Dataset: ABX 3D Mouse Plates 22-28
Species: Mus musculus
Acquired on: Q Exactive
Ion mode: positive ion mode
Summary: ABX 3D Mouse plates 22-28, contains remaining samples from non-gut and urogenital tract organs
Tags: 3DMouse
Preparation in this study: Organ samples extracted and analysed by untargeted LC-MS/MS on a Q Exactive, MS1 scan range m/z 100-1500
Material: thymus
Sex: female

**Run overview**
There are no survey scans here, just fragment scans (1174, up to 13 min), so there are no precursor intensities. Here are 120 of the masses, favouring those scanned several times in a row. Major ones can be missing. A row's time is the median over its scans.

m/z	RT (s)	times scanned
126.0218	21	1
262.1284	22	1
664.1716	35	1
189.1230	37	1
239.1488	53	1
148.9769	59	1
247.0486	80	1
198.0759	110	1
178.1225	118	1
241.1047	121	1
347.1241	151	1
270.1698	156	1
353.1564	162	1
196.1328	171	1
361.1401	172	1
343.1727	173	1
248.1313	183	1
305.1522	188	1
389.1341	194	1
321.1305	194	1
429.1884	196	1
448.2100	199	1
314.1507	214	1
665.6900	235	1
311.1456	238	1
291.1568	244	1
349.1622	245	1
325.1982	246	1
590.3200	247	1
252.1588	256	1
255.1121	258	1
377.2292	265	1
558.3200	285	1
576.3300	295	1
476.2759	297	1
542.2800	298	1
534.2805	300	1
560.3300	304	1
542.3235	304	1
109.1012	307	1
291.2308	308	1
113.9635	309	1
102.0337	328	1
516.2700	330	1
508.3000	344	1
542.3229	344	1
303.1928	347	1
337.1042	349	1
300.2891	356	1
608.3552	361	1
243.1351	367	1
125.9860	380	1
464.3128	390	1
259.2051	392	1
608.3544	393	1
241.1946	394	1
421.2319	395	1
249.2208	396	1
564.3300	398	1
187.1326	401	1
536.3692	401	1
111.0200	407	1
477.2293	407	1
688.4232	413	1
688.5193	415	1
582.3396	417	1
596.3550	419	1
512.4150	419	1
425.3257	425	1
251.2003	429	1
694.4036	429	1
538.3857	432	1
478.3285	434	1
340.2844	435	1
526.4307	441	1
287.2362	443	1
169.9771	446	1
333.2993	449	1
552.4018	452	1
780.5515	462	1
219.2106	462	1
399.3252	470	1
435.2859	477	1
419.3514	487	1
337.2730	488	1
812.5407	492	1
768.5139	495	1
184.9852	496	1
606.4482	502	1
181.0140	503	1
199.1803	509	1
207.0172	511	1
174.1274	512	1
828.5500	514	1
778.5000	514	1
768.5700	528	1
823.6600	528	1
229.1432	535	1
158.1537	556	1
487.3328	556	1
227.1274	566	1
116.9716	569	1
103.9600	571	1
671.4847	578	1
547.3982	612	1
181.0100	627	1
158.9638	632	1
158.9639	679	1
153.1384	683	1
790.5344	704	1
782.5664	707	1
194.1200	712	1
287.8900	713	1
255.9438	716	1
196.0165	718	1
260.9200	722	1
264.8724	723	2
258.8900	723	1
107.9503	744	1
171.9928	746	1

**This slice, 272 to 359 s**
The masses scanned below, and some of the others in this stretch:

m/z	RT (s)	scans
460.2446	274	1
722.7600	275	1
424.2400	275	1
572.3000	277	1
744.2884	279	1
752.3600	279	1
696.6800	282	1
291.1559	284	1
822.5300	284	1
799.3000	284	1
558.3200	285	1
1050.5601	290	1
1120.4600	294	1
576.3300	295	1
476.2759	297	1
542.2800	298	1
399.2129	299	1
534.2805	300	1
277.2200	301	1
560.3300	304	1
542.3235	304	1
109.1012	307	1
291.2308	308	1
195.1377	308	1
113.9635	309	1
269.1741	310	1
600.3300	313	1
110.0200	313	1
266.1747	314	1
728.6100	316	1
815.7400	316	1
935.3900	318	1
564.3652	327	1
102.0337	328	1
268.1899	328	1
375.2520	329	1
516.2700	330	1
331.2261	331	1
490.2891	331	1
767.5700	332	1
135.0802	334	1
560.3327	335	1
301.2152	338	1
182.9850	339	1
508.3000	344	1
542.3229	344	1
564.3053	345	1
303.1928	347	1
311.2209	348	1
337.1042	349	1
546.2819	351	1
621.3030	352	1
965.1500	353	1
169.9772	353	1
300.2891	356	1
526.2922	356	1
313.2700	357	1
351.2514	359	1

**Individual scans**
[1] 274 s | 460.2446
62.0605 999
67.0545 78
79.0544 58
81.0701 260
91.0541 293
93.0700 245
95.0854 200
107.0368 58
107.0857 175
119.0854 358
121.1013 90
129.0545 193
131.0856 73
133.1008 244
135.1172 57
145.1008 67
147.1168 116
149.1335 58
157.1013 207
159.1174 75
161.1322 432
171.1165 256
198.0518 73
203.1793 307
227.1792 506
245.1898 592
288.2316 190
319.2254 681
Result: Lipid: LPE 17:4 (C22H38NO7P, [M+H]+).
Peaks:
  m/z 319.2254 C20H31O3+ loss of C2H8NO4P
  m/z 288.2316 C19H30NO+ loss of C3H9O6P
  m/z 245.1898 C17H25O+
  m/z 227.1792 C17H23+
  m/z 203.1793 C15H23+
  m/z 198.0518 C5H13NO5P+
  m/z 171.1165 C13H15+
  m/z 161.1322 C12H17+
  m/z 159.1174 C12H15+
  m/z 157.1013 C12H13+
  m/z 147.1168 C11H15+
  m/z 145.1008 C11H13+
  m/z 135.1172 C10H15+
  m/z 133.1008 C10H13+
  m/z 131.0856 C10H11+
  m/z 129.0545 C6H9O3+
  m/z 121.1013 C9H13+
  m/z 119.0854 C9H11+
  m/z 107.0857 C8H11+
  m/z 95.0854 C7H11+
  m/z 93.0700 C7H9+
  m/z 91.0541 C7H7+
  m/z 81.0701 C6H9+
  m/z 79.0544 C6H7+
  m/z 67.0545 C5H7+
  m/z 62.0605 C2H8NO+

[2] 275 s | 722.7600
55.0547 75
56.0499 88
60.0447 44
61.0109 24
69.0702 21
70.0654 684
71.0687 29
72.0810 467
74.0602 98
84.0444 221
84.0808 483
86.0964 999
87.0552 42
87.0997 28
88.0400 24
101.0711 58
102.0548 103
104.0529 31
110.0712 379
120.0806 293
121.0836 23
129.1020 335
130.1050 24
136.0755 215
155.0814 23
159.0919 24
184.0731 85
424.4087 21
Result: Fragments with one fitting formula: 136.0755 C8H10NO+, 129.1020 C6H13N2O+, 120.0806 C8H10N+, 110.0712 C5H8N3+, 102.0548 C4H8NO2+, 101.0711 C4H9N2O+, 86.0964 C5H12N+, 84.0808 C5H10N+, 84.0444 C4H6NO+, 74.0602 C3H8NO+, 72.0810 C4H10N+, 70.0654 C4H8N+, 56.0499 C3H6N+, 55.0547 C4H7+. Often a marker: 136.0755 (tyrosine immonium), 120.0806 (phenylalanine immonium), 110.0712 (histidine immonium); isomers are possible. Formula: undetermined. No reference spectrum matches.

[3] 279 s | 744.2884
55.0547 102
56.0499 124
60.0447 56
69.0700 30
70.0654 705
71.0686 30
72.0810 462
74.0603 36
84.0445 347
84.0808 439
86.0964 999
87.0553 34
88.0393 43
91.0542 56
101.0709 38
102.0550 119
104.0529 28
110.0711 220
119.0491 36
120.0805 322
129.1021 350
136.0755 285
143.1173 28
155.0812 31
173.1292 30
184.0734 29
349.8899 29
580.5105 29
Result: Fragments with one fitting formula: 136.0755 C8H10NO+, 129.1021 C6H13N2O+, 120.0805 C8H10N+, 110.0711 C5H8N3+, 102.0550 C4H8NO2+, 91.0542 C7H7+, 86.0964 C5H12N+, 84.0808 C5H10N+, 84.0445 C4H6NO+, 72.0810 C4H10N+, 70.0654 C4H8N+, 60.0447 C2H6NO+, 56.0499 C3H6N+, 55.0547 C4H7+. Often a marker: 136.0755 (tyrosine immonium), 120.0805 (phenylalanine immonium), 110.0711 (histidine immonium); isomers are possible. Formula: undetermined. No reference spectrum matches.

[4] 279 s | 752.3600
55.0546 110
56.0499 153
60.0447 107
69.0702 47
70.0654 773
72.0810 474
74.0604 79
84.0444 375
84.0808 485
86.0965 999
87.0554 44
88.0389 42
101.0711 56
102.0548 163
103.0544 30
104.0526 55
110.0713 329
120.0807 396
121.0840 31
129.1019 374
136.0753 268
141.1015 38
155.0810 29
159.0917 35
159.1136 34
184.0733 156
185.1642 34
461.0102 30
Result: Fragments with one fitting formula: 129.1019 C6H13N2O+, 120.0807 C8H10N+, 110.0713 C5H8N3+, 102.0548 C4H8NO2+, 101.0711 C4H9N2O+, 86.0965 C5H12N+, 84.0808 C5H10N+, 84.0444 C4H6NO+, 74.0604 C3H8NO+, 72.0810 C4H10N+, 70.0654 C4H8N+, 60.0447 C2H6NO+, 56.0499 C3H6N+, 55.0546 C4H7+. Often a marker: 120.0807 (phenylalanine immonium), 110.0713 (histidine immonium), 84.0808 (lysine or pipecolate immonium); isomers are possible. Formula: undetermined. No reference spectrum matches.

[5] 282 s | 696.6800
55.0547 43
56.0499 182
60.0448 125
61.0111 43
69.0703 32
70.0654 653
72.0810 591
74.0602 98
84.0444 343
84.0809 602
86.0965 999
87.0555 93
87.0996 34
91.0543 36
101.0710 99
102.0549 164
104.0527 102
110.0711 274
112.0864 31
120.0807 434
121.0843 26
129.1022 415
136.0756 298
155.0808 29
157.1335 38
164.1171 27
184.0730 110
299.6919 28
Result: Fragments with one fitting formula: 136.0756 C8H10NO+, 129.1022 C6H13N2O+, 120.0807 C8H10N+, 110.0711 C5H8N3+, 102.0549 C4H8NO2+, 101.0710 C4H9N2O+, 87.0555 C3H7N2O+, 86.0965 C5H12N+, 84.0809 C5H10N+, 84.0444 C4H6NO+, 74.0602 C3H8NO+, 72.0810 C4H10N+, 70.0654 C4H8N+, 60.0448 C2H6NO+, 56.0499 C3H6N+. Often a marker: 136.0756 (tyrosine immonium), 120.0807 (phenylalanine immonium), 110.0711 (histidine immonium); isomers are possible. Formula: undetermined. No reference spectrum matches.

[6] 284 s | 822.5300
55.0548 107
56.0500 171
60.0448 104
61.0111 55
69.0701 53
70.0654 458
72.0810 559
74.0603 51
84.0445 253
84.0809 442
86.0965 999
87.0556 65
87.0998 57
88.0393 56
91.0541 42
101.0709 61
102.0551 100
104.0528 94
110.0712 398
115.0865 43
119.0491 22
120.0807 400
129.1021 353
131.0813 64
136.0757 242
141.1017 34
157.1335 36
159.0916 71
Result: Fragments with one fitting formula: 159.0916 C10H11N2+, 136.0757 C8H10NO+, 131.0813 C5H11N2O2+, 129.1021 C6H13N2O+, 120.0807 C8H10N+, 110.0712 C5H8N3+, 102.0551 C4H8NO2+, 101.0709 C4H9N2O+, 88.0393 C3H6NO2+, 87.0556 C3H7N2O+, 86.0965 C5H12N+, 84.0809 C5H10N+, 84.0445 C4H6NO+, 74.0603 C3H8NO+, 72.0810 C4H10N+, 70.0654 C4H8N+, 69.0701 C5H9+, 60.0448 C2H6NO+, 56.0500 C3H6N+, 55.0548 C4H7+. Often a marker: 136.0757 (tyrosine immonium), 120.0807 (phenylalanine immonium), 110.0712 (histidine immonium); isomers are possible. Formula: undetermined. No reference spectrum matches.

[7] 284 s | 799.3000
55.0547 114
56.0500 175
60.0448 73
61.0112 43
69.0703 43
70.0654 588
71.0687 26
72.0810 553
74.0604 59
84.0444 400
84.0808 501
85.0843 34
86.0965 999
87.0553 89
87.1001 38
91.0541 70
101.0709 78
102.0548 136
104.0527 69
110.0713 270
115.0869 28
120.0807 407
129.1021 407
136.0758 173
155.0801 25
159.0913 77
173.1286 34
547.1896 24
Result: Fragments with one fitting formula: 159.0913 C10H11N2+, 136.0758 C8H10NO+, 129.1021 C6H13N2O+, 120.0807 C8H10N+, 110.0713 C5H8N3+, 102.0548 C4H8NO2+, 101.0709 C4H9N2O+, 91.0541 C7H7+, 87.0553 C3H7N2O+, 86.0965 C5H12N+, 84.0808 C5H10N+, 84.0444 C4H6NO+, 74.0604 C3H8NO+, 72.0810 C4H10N+, 70.0654 C4H8N+, 60.0448 C2H6NO+, 56.0500 C3H6N+, 55.0547 C4H7+. Often a marker: 136.0758 (tyrosine immonium), 120.0807 (phenylalanine immonium), 110.0713 (histidine immonium); isomers are possible. Formula: undetermined. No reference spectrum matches.

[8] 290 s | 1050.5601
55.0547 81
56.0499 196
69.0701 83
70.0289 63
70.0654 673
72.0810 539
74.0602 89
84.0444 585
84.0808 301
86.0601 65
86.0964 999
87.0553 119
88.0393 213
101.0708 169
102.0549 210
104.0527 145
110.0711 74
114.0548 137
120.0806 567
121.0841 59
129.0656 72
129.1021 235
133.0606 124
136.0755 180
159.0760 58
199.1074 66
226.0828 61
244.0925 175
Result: Fragments with one fitting formula: 159.0760 C6H11N2O3+, 136.0755 C8H10NO+, 129.1021 C6H13N2O+, 129.0656 C5H9N2O2+, 120.0806 C8H10N+, 114.0548 C5H8NO2+, 110.0711 C5H8N3+, 102.0549 C4H8NO2+, 101.0708 C4H9N2O+, 88.0393 C3H6NO2+, 87.0553 C3H7N2O+, 86.0964 C5H12N+, 86.0601 C4H8NO+, 84.0808 C5H10N+, 84.0444 C4H6NO+, 74.0602 C3H8NO+, 72.0810 C4H10N+, 70.0654 C4H8N+, 70.0289 C3H4NO+, 69.0701 C5H9+, 56.0499 C3H6N+, 55.0547 C4H7+. Often a marker: 136.0755 (tyrosine immonium), 120.0806 (phenylalanine immonium), 86.0964 (leucine or isoleucine immonium); isomers are possible. Formula: undetermined. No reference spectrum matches.

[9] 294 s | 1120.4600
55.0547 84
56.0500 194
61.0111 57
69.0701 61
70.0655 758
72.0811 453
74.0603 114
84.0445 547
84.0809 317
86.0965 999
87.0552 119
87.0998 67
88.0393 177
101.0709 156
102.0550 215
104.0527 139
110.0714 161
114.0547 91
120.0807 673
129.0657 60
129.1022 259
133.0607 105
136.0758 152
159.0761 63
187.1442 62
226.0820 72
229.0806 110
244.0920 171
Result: Fragments with one fitting formula: 159.0761 C6H11N2O3+, 136.0758 C8H10NO+, 129.1022 C6H13N2O+, 129.0657 C5H9N2O2+, 120.0807 C8H10N+, 114.0547 C5H8NO2+, 110.0714 C5H8N3+, 102.0550 C4H8NO2+, 101.0709 C4H9N2O+, 88.0393 C3H6NO2+, 87.0552 C3H7N2O+, 86.0965 C5H12N+, 84.0809 C5H10N+, 84.0445 C4H6NO+, 74.0603 C3H8NO+, 72.0811 C4H10N+, 70.0655 C4H8N+, 69.0701 C5H9+, 56.0500 C3H6N+, 55.0547 C4H7+. Often a marker: 136.0758 (tyrosine immonium), 120.0807 (phenylalanine immonium), 110.0714 (histidine immonium); isomers are possible. Formula: undetermined. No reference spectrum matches.

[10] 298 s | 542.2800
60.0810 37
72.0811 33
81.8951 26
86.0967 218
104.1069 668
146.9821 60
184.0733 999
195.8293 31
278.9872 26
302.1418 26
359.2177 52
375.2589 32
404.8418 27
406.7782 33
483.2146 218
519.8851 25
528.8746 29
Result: Fragments with one fitting formula: 104.1069 C5H14NO+, 86.0967 C5H12N+. Often a marker: 104.1069 (choline); isomers are possible. Formula: undetermined. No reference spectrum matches.

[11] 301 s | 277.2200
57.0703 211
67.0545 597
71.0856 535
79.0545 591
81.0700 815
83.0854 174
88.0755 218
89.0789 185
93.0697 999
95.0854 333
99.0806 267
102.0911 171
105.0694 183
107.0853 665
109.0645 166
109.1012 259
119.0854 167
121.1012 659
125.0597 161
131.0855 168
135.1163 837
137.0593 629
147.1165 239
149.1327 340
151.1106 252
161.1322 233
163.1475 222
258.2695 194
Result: Fragments with one fitting formula: 71.0856 C5H11+, 67.0545 C5H7+, 57.0703 C4H9+. Formula: undetermined. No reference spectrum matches.

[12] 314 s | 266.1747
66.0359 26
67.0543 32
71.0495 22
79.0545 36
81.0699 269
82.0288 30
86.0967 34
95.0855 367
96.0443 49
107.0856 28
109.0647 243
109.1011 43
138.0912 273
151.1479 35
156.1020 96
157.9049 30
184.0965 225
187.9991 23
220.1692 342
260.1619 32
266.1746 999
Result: Composition C15H24NO3+; not identified further. Confidence 0.99.
Peaks:
  m/z 266.1746 precursor
  m/z 220.1692 C14H22NO+ loss of CH2O2
  m/z 184.0965 C9H14NO3+ loss of C6H10
  m/z 156.1020 C8H14NO2+ loss of C7H10O
  m/z 151.1479 C11H19+ loss of C4H5NO3
  m/z 138.0912 C8H12NO+ loss of C7H12O2
  m/z 109.1011 C8H13+ loss of C7H11NO3
  m/z 109.0647 C7H9O+ loss of C8H15NO2
  m/z 107.0856 C8H11+ loss of C7H13NO3
  m/z 96.0443 C5H6NO+ loss of C10H18O2
  m/z 95.0855 C7H11+ loss of C8H13NO3
  m/z 86.0967 C5H12N+ loss of C10H12O3
  m/z 82.0288 C4H4NO+ loss of C11H20O2
  m/z 81.0699 C6H9+ loss of C9H15NO3
  m/z 79.0545 C6H7+ loss of C9H17NO3
  m/z 71.0495 C4H7O+ loss of C11H17NO2
  m/z 67.0543 C5H7+ loss of C10H17NO3

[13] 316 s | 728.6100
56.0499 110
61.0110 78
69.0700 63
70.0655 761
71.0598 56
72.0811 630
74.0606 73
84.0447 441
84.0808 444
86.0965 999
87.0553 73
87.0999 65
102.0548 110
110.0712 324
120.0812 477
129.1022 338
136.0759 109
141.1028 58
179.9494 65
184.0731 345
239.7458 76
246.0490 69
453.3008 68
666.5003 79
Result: Fragments with one fitting formula: 141.1028 C7H13N2O+, 136.0759 C8H10NO+, 129.1022 C6H13N2O+, 120.0812 C8H10N+, 110.0712 C5H8N3+, 102.0548 C4H8NO2+, 87.0553 C3H7N2O+, 86.0965 C5H12N+, 84.0808 C5H10N+, 84.0447 C4H6NO+, 74.0606 C3H8NO+, 72.0811 C4H10N+, 71.0598 C3H7N2+, 70.0655 C4H8N+, 69.0700 C5H9+, 56.0499 C3H6N+. Often a marker: 120.0812 (phenylalanine immonium), 110.0712 (histidine immonium), 84.0808 (lysine or pipecolate immonium); isomers are possible. Formula: undetermined. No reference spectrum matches.

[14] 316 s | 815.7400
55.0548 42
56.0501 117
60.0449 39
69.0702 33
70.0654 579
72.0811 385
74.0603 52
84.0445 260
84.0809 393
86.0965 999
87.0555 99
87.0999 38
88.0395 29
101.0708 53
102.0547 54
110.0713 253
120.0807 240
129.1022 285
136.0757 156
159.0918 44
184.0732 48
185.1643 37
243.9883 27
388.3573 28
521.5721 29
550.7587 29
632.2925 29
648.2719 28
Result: Fragments with one fitting formula: 136.0757 C8H10NO+, 129.1022 C6H13N2O+, 120.0807 C8H10N+, 110.0713 C5H8N3+, 102.0547 C4H8NO2+, 101.0708 C4H9N2O+, 87.0555 C3H7N2O+, 86.0965 C5H12N+, 84.0809 C5H10N+, 84.0445 C4H6NO+, 74.0603 C3H8NO+, 72.0811 C4H10N+, 70.0654 C4H8N+, 56.0501 C3H6N+. Often a marker: 136.0757 (tyrosine immonium), 120.0807 (phenylalanine immonium), 110.0713 (histidine immonium); isomers are possible. Formula: undetermined. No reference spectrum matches.

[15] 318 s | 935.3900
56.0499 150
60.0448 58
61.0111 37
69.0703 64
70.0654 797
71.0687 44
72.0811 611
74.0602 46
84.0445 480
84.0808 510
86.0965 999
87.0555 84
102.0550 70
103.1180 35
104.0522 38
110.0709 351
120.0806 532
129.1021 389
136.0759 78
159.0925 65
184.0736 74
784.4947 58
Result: Fragments with one fitting formula: 136.0759 C8H10NO+, 129.1021 C6H13N2O+, 120.0806 C8H10N+, 110.0709 C5H8N3+, 102.0550 C4H8NO2+, 87.0555 C3H7N2O+, 86.0965 C5H12N+, 84.0808 C5H10N+, 84.0445 C4H6NO+, 72.0811 C4H10N+, 70.0654 C4H8N+, 69.0703 C5H9+, 60.0448 C2H6NO+, 56.0499 C3H6N+. Often a marker: 120.0806 (phenylalanine immonium), 110.0709 (histidine immonium), 84.0808 (lysine or pipecolate immonium); isomers are possible. Formula: undetermined. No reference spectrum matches.

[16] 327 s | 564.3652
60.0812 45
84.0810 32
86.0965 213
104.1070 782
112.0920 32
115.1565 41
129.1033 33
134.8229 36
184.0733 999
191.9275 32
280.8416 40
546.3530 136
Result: Lipid PC 20:1 (C28H54NO8P, [M+H]+); chains and positions are not fixed. Confidence 0.96.
Peaks:
  m/z 546.3530 C28H53NO7P+ loss of H2O
  m/z 184.0733 C5H15NO4P+
  m/z 104.1070 C5H14NO+
  m/z 86.0965 C5H12N+
  m/z 60.0812 C3H10N+

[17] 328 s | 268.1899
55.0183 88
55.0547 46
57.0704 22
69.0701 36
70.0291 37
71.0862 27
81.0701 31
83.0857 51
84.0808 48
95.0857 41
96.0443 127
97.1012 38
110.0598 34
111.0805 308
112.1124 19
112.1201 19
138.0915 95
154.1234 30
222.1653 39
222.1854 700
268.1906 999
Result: Likely formula C15H25NO3 ([M+H]+, ion C15H26NO3+). Confidence 0.84. Class: Carboxylic acids and derivatives.
Peaks:
  m/z 268.1906 precursor
  m/z 222.1854 C14H24NO+ loss of CH2O2
  m/z 154.1234 C9H16NO+ loss of C6H10O2
  m/z 138.0915 C8H12NO+ loss of C7H14O2
  m/z 111.0805 C7H11O+ loss of C8H15NO2
  m/z 110.0598 C6H8NO+ loss of C9H18O2
  m/z 97.1012 C7H13+ loss of C8H13NO3
  m/z 96.0443 C5H6NO+ loss of C10H20O2
  m/z 95.0857 C7H11+ loss of C8H15NO3
  m/z 84.0808 C5H10N+ loss of C10H16O3
  m/z 83.0857 C6H11+ loss of C9H15NO3
  m/z 81.0701 C6H9+ loss of C9H17NO3
  m/z 70.0291 C3H4NO+ loss of C12H22O2
  m/z 69.0701 C5H9+ loss of C10H17NO3
  m/z 55.0547 C4H7+
  m/z 55.0183 C3H3O+

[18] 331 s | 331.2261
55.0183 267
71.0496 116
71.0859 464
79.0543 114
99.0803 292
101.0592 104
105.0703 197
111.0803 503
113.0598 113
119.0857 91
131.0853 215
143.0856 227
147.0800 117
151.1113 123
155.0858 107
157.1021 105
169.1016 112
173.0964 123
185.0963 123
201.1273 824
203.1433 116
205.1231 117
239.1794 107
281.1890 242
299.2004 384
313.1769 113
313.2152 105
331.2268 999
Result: Composition C21H31O3+; not identified further. Confidence 1.00.
Peaks:
  m/z 331.2268 precursor
  m/z 313.2152 C21H29O2+ loss of H2O
  m/z 299.2004 C20H27O2+ loss of CH4O
  m/z 281.1890 C20H25O+
  m/z 239.1794 C18H23+ loss of C3H8O3
  m/z 205.1231 C13H17O2+ loss of C8H14O
  m/z 203.1433 C14H19O+ loss of C7H12O2
  m/z 201.1273 C14H17O+ loss of C7H14O2
  m/z 185.0963 C13H13O+ loss of C8H18O2
  m/z 173.0964 C12H13O+ loss of C9H18O2
  m/z 169.1016 C13H13+ loss of C8H18O3
  m/z 157.1021 C12H13+ loss of C9H18O3
  m/z 155.0858 C12H11+ loss of C9H20O3
  m/z 151.1113 C10H15O+ loss of C11H16O2
  m/z 147.0800 C10H11O+ loss of C11H20O2
  m/z 143.0856 C11H11+ loss of C10H20O3
  m/z 131.0853 C10H11+
  m/z 119.0857 C9H11+
  m/z 113.0598 C6H9O2+
  m/z 111.0803 C7H11O+
  m/z 105.0703 C8H9+
  m/z 101.0592 C5H9O2+
  m/z 99.0803 C6H11O+
  m/z 79.0543 C6H7+
  m/z 71.0859 C5H11+
  m/z 71.0496 C4H7O+
  m/z 55.0183 C3H3O+

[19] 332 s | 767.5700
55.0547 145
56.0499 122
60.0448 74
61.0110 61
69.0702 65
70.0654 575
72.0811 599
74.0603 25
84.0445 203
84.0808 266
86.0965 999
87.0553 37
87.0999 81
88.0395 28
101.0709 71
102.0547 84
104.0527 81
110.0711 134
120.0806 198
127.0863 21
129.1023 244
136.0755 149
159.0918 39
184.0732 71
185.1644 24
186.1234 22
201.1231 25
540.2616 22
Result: Fragments with one fitting formula: 136.0755 C8H10NO+, 129.1023 C6H13N2O+, 120.0806 C8H10N+, 110.0711 C5H8N3+, 102.0547 C4H8NO2+, 101.0709 C4H9N2O+, 86.0965 C5H12N+, 84.0808 C5H10N+, 84.0445 C4H6NO+, 72.0811 C4H10N+, 70.0654 C4H8N+, 69.0702 C5H9+, 60.0448 C2H6NO+, 56.0499 C3H6N+, 55.0547 C4H7+. Often a marker: 120.0806 (phenylalanine immonium), 84.0808 (lysine or pipecolate immonium), 84.0445 (glutamate or glutamine fragment); isomers are possible. Formula: undetermined. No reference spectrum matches.

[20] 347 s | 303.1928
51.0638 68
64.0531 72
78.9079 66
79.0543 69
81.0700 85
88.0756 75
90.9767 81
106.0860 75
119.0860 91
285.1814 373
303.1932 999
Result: Tentatively the lipid FA 17:3;O (C17H28O3, [M+Na]+). This scan alone may not settle the call. Confidence 0.53.
Peaks:
  m/z 303.1932 precursor
  m/z 285.1814 C17H26NaO2+ loss of H2O
  m/z 119.0860 C9H11+ loss of C8H17NaO3
  m/z 81.0700 C6H9+
  m/z 79.0543 C6H7+

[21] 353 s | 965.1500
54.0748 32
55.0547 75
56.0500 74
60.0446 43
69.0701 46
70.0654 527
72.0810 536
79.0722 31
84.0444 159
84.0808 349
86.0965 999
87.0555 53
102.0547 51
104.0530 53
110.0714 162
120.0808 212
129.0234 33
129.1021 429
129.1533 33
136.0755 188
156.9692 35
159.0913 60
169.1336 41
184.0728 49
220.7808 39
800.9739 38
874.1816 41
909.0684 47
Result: Fragments with one fitting formula: 159.0913 C10H11N2+, 136.0755 C8H10NO+, 129.1021 C6H13N2O+, 120.0808 C8H10N+, 110.0714 C5H8N3+, 102.0547 C4H8NO2+, 87.0555 C3H7N2O+, 86.0965 C5H12N+, 84.0808 C5H10N+, 84.0444 C4H6NO+, 72.0810 C4H10N+, 70.0654 C4H8N+, 56.0500 C3H6N+, 55.0547 C4H7+. Often a marker: 136.0755 (tyrosine immonium), 120.0808 (phenylalanine immonium), 110.0714 (histidine immonium); isomers are possible. Formula: undetermined. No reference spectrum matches.

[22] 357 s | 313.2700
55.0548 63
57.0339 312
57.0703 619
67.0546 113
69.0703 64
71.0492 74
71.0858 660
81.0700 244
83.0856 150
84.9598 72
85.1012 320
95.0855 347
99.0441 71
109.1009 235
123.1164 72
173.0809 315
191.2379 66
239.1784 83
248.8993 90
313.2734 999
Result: Fragments with one fitting formula: 109.1009 C8H13+, 99.0441 C5H7O2+, 95.0855 C7H11+, 85.1012 C6H13+, 83.0856 C6H11+, 81.0700 C6H9+, 71.0858 C5H11+, 71.0492 C4H7O+, 69.0703 C5H9+, 67.0546 C5H7+, 57.0703 C4H9+, 57.0339 C3H5O+, 55.0548 C4H7+. Formula: undetermined. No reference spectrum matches.

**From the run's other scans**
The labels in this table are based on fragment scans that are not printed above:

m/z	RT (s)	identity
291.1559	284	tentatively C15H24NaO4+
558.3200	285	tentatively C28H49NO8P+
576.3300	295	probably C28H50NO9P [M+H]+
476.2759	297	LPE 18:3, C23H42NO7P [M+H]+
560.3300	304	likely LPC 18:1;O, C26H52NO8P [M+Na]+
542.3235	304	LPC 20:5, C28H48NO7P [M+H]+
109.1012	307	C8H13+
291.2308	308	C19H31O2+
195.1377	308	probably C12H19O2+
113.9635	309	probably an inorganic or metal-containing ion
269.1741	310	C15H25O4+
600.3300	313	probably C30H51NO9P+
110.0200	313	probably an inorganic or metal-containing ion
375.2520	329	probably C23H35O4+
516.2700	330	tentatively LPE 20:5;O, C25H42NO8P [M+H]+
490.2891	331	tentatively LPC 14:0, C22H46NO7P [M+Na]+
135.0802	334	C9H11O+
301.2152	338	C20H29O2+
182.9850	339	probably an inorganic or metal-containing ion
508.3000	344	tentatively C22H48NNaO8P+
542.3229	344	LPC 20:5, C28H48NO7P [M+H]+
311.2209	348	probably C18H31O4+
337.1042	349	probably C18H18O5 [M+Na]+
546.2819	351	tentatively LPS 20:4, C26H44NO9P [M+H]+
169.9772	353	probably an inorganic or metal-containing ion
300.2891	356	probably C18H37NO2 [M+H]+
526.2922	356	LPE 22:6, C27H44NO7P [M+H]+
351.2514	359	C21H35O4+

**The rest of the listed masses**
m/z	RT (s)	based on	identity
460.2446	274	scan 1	LPE 17:4, C22H38NO7P [M+H]+
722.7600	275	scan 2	no label
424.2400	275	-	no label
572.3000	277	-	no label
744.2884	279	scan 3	no label
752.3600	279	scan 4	no label
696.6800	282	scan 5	no label
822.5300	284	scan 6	no label
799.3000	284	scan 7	no label
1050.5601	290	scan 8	no label
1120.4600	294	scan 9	no label
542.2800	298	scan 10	no label
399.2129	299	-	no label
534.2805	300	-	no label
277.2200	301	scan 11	no label
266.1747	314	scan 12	C15H24NO3+
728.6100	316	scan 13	no label
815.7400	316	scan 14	no label
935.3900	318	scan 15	no label
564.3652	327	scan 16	PC 20:1, C28H54NO8P [M+H]+
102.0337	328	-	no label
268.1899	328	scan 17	probably C15H25NO3 [M+H]+
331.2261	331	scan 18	C21H31O3+
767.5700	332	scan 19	no label
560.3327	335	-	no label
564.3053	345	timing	probably [M+Na]+ of the molecule that gives 542.3229 (LPC 20:5)
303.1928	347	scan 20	tentatively FA 17:3;O, C17H28O3 [M+Na]+
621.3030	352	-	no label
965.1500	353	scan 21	no label
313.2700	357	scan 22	no label

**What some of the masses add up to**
- At 344 s, 2 masses probably come from one molecule, LPC 20:5 (C28H48NO7P): 542.3229 [M+H]+ and 564.3053 [M+Na]+.